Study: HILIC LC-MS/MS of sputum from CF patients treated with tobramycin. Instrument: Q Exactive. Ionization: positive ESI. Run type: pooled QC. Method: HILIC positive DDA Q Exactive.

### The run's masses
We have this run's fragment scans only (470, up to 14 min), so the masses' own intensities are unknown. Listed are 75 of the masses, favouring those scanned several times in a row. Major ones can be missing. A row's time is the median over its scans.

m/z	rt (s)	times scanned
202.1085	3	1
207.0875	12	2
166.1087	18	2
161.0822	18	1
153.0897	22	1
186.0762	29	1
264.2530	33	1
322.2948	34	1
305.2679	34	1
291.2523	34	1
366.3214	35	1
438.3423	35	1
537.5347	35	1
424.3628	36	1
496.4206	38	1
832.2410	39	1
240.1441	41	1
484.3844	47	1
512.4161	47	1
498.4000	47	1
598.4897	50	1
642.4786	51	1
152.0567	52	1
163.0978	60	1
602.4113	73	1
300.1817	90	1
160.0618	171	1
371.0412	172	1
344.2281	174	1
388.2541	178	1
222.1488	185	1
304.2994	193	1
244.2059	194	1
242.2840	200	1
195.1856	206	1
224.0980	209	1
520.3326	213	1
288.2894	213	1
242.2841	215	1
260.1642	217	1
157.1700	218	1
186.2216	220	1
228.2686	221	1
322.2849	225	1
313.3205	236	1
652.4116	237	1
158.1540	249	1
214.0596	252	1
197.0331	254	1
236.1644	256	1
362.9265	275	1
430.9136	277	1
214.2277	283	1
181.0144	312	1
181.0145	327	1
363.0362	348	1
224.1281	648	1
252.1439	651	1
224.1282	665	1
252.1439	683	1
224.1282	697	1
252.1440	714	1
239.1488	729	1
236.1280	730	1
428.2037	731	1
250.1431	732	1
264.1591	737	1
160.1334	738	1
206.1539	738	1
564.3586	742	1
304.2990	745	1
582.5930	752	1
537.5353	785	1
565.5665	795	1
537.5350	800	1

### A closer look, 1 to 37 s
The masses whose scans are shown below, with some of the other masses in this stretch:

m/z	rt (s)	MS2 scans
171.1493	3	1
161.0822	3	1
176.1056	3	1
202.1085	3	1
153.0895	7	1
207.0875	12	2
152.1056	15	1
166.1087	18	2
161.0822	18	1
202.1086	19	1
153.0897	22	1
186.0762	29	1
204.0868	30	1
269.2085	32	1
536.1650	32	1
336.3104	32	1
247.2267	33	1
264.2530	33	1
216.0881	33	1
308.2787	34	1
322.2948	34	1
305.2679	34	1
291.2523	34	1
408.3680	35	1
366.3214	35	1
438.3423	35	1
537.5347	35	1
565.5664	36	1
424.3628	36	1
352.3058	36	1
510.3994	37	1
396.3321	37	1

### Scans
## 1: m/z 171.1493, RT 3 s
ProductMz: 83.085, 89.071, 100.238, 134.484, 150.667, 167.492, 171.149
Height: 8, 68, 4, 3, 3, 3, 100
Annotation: Ion C9H19N2O+, likely [M+H]+ of C9H18N2O; structure open. A better scan would help confirm this. (p = 0.85).
Peaks: m/z 171.149 precursor; m/z 89.071 C3H9N2O+; m/z 83.085 C6H11+

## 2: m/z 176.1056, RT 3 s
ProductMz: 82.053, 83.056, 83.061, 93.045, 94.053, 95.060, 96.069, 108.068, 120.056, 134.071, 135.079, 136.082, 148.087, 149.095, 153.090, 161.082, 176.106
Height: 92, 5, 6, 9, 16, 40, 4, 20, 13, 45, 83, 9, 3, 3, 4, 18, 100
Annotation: By mass alone: 161.082 C8H9N4+, 134.071 C7H8N3+, 120.056 C6H6N3+.

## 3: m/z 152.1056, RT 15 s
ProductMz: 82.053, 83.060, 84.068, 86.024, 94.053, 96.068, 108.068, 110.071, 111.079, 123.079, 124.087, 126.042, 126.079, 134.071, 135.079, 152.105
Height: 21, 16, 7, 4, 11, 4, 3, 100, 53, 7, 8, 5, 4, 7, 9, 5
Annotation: By mass alone: 124.087 C6H10N3+, 110.071 C5H8N3+, 83.060 C4H7N2+. Often a marker: 110.071 (histidine immonium); isomers are possible.

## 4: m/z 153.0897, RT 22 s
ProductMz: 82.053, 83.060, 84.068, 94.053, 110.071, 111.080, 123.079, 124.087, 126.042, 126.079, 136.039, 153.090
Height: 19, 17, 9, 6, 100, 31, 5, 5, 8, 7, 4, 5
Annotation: Precursor loses C2H2O to 111.080. By mass alone: 110.071 C5H8N3+, 83.060 C4H7N2+. Often a marker: 110.071 (histidine immonium); isomers are possible.

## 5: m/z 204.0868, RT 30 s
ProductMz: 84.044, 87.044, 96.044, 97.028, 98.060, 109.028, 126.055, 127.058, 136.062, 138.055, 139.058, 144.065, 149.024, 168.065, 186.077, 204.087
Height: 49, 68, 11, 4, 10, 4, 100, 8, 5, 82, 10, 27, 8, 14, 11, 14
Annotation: [M+H-H2O]+ of C8H15NO6; a weak lead is N-acetylglucosamine, CC(=O)NC1C(O)OC(CO)C(O)C1O or something close to it. (p = 0.67). Class: Organooxygen compounds.
Ranked candidates for C8H15NO6 [M+H-H2O]+: N-acetylglucosamine, CC(=O)NC1C(O)OC(CO)C(O)C1O (0.44); N-Acetyl-D-Mannosamine, CC(=O)NC(C=O)C(O)C(O)C(O)CO (0.09); CC(=O)NC(O)C1OC(CO)C(O)C1O (0.05); something else (0.42)
Peaks: m/z 204.087 precursor; m/z 186.077 C8H12NO4+; m/z 168.065 C8H10NO3+; m/z 144.065 C6H10NO3+; m/z 138.055 C7H8NO2+; m/z 126.055 C6H8NO2+; m/z 109.028 C6H5O2+; m/z 98.060 C5H8NO+; m/z 97.028 C5H5O2+; m/z 96.044 C5H6NO+; m/z 87.044 C4H7O2+; m/z 84.044 C4H6NO+

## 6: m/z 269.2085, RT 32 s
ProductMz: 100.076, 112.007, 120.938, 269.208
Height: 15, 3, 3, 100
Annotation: Composition C14H30NaO3+; not identified further. Another ion of the same compound would help confirm this.

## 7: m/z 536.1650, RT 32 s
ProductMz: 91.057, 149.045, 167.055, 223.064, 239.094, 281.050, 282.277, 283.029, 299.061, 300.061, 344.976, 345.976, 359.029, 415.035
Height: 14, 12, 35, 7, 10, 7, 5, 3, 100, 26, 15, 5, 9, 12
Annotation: Likely siloxane background ion. (p = 0.95)

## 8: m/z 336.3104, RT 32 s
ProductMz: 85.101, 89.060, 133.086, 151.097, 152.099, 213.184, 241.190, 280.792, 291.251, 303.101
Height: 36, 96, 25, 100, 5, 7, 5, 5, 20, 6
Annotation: [M+NH4]+ of C18H38O4; a weak lead is Triethylene Glycol Monododecyl Ether, CCCCCCCCCCCCOCCOCCOCCO or something close to it. (p = 0.70). Class: Organooxygen compounds.
Peaks: m/z 151.097 C6H15O4+; m/z 85.101 C6H13+

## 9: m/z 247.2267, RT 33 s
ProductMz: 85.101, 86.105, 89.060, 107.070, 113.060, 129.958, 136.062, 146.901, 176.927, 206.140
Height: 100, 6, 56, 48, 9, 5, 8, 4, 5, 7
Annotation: [M+H]+ of C14H30O3; a weak lead is 2-(2-decoxyethoxy)ethanol, CCCCCCCCCCOCCOCCO or something close to it. (p = 0.58). Class: Organooxygen compounds.
Peaks: m/z 107.070 C4H11O3+; m/z 85.101 C6H13+

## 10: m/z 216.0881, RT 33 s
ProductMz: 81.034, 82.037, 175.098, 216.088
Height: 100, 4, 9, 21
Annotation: Tentatively kinetin, c1coc(CNc2[nH]cnc3ncnc2-3)c1 (C10H9N5O, [M+H]+). (p = 0.70). Class: Imidazopyrimidines. A better scan would help confirm this.
Ranked candidates for C10H9N5O [M+H]+: kinetin, c1coc(CNc2[nH]cnc3ncnc2-3)c1 (0.70); N-(furan-2-ylmethyl)-1H-pyrazolo[5,4-d]pyrimidin-4-amine, c1coc(CN=c2ncnc3[nH][nH]cc2-3)c1 (0.03); 3-(furan-2-ylmethyl)-7H-purin-6-imine, N=c1ncn(Cc2ccco2)c2nc[nH]c12 (0.03); something else (0.24)
Peaks: m/z 216.088 precursor; m/z 81.034 C5H5O+

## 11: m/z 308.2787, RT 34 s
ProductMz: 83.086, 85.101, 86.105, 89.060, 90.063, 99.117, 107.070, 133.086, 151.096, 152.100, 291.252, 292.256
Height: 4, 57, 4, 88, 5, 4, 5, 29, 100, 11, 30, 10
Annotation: [M+NH4]+ of C16H34O4; a weak lead is 2-[2-(2-decoxyethoxy)ethoxy]ethanol, CCCCCCCCCCOCCOCCOCCO or something close to it. (p = 0.56). Class: Organooxygen compounds.
Peaks: m/z 291.252 C16H35O4+; m/z 151.096 C6H15O4+; m/z 107.070 C4H11O3+; m/z 85.101 C6H13+; m/z 83.086 C6H11+

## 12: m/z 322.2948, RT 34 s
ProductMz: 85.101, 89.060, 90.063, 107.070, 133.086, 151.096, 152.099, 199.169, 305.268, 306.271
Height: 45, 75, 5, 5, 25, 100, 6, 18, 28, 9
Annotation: [M+NH4]+ of C17H36O4; a weak lead is 2-[2-(2-undecoxyethoxy)ethoxy]ethanol, CCCCCCCCCCCOCCOCCOCCO or something close to it. (p = 0.68).
Peaks: m/z 305.268 C17H37O4+; m/z 151.096 C6H15O4+; m/z 107.070 C4H11O3+; m/z 85.101 C6H13+

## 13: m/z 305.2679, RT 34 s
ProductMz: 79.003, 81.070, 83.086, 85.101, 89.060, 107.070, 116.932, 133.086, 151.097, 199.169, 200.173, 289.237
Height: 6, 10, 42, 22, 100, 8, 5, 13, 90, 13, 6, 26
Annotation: Comes out with scan 12, and the two masses fit one molecule, C17H36O4, as [M+NH4]+ there and [M+H]+ here. [M+H]+ of C17H36O4; a weak lead is 2-[2-(2-undecoxyethoxy)ethoxy]ethanol, CCCCCCCCCCCOCCOCCOCCO or something close to it. (p = 0.68). Class: Organooxygen compounds.
Peaks: m/z 289.237 C16H33O4+; m/z 151.097 C6H15O4+; m/z 107.070 C4H11O3+; m/z 85.101 C6H13+; m/z 83.086 C6H11+; m/z 81.070 C6H9+

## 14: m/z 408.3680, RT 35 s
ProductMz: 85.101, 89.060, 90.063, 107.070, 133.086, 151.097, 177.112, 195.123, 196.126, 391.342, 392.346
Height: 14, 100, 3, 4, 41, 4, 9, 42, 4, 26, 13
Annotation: [M+NH4]+ of C22H46O5; a weak lead is 2-[2-[2-(2-tetradecoxyethoxy)ethoxy]ethoxy]ethanol, CCCCCCCCCCCCCCOCCOCCOCCOCCO or something close to it. (p = 0.69). Class: Organooxygen compounds.
Peaks: m/z 391.342 C22H47O5+; m/z 195.123 C8H19O5+; m/z 151.097 C6H15O4+; m/z 85.101 C6H13+

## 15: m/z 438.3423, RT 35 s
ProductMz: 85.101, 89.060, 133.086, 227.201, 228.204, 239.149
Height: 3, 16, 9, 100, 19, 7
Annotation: [M+NH4]+ of C22H44O7; probably CCCCCCCCCCCC(=O)OCCOCCOCCOCCOCCO or a near isomer. (p = 0.74). Class: Fatty Acyls.
Peaks: m/z 239.149 C10H23O6+; m/z 227.201 C14H27O2+; m/z 133.086 C6H13O3+; m/z 89.060 C4H9O2+

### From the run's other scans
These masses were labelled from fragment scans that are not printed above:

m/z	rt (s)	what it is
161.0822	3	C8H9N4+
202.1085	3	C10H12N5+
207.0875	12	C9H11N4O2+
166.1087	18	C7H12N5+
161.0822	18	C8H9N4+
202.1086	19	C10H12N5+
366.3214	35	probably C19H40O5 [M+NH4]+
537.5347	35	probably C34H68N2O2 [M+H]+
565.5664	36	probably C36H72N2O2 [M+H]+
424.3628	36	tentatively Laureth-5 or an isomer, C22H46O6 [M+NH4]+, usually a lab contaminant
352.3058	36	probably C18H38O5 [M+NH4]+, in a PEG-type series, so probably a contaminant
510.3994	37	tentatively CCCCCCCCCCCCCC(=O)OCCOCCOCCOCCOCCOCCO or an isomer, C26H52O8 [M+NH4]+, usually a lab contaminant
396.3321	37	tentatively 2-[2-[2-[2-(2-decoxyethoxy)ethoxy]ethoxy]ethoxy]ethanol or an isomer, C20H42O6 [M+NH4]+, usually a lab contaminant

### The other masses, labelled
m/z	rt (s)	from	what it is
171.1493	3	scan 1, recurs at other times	probably C9H18N2O [M+H]+ (perhaps background, or a peak's tail)
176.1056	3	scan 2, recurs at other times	unknown (perhaps background, or a peak's tail)
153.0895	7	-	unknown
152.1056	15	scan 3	unknown
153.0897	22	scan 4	unknown
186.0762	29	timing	probably [M+H-2H2O]+ of the molecule that gives 204.0868 (tentatively N-acetylglucosamine or an isomer)
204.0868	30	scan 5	tentatively N-acetylglucosamine or an isomer, C8H15NO6 [M+H-H2O]+
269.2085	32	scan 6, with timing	probably [M+Na]+ of the molecule that gives 247.2267 (tentatively 2-(2-decoxyethoxy)ethanol or an isomer), usually a lab contaminant
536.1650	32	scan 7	probably a siloxane background ion
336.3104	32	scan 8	tentatively Triethylene Glycol Monododecyl Ether or an isomer, C18H38O4 [M+NH4]+, usually a lab contaminant
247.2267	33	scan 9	tentatively 2-(2-decoxyethoxy)ethanol or an isomer, C14H30O3 [M+H]+, usually a lab contaminant
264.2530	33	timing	probably [M+NH4]+ of the molecule that gives 247.2267 (tentatively 2-(2-decoxyethoxy)ethanol or an isomer), usually a lab contaminant
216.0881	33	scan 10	tentatively kinetin, C10H9N5O [M+H]+
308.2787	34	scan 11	tentatively 2-[2-(2-decoxyethoxy)ethoxy]ethanol or an isomer, C16H34O4 [M+NH4]+, usually a lab contaminant
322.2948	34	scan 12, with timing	probably [M+NH4]+ of the molecule that gives 305.2679 (tentatively 2-[2-(2-undecoxyethoxy)ethoxy]ethanol or an isomer), usually a lab contaminant
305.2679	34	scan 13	tentatively 2-[2-(2-undecoxyethoxy)ethoxy]ethanol or an isomer, C17H36O4 [M+H]+, usually a lab contaminant
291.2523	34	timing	probably [M+H]+ of the molecule that gives 308.2787 (tentatively 2-[2-(2-decoxyethoxy)ethoxy]ethanol or an isomer), usually a lab contaminant
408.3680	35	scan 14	tentatively 2-[2-[2-(2-tetradecoxyethoxy)ethoxy]ethoxy]ethanol or an isomer, C22H46O5 [M+NH4]+, usually a lab contaminant
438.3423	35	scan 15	likely CCCCCCCCCCCC(=O)OCCOCCOCCOCCOCCO or an isomer, C22H44O7 [M+NH4]+, usually a lab contaminant

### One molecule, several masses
- At 30 s, 2 masses probably come from one molecule, tentatively N-acetylglucosamine or an isomer (C8H15NO6): 204.0868 [M+H-H2O]+ and 186.0762 [M+H-2H2O]+.
- At 33 s, 3 masses probably come from one molecule, tentatively 2-(2-decoxyethoxy)ethanol or an isomer (C14H30O3), usually a lab contaminant: 247.2267 [M+H]+, 269.2085 [M+Na]+ and 264.2530 [M+NH4]+.
- At 34 s, 2 masses probably come from one molecule, tentatively 2-[2-(2-decoxyethoxy)ethoxy]ethanol or an isomer (C16H34O4), usually a lab contaminant: 308.2787 [M+NH4]+ and 291.2523 [M+H]+.
- At 34 s, 2 masses probably come from one molecule, tentatively 2-[2-(2-undecoxyethoxy)ethoxy]ethanol or an isomer (C17H36O4), usually a lab contaminant: 305.2679 [M+H]+ and 322.2948 [M+NH4]+.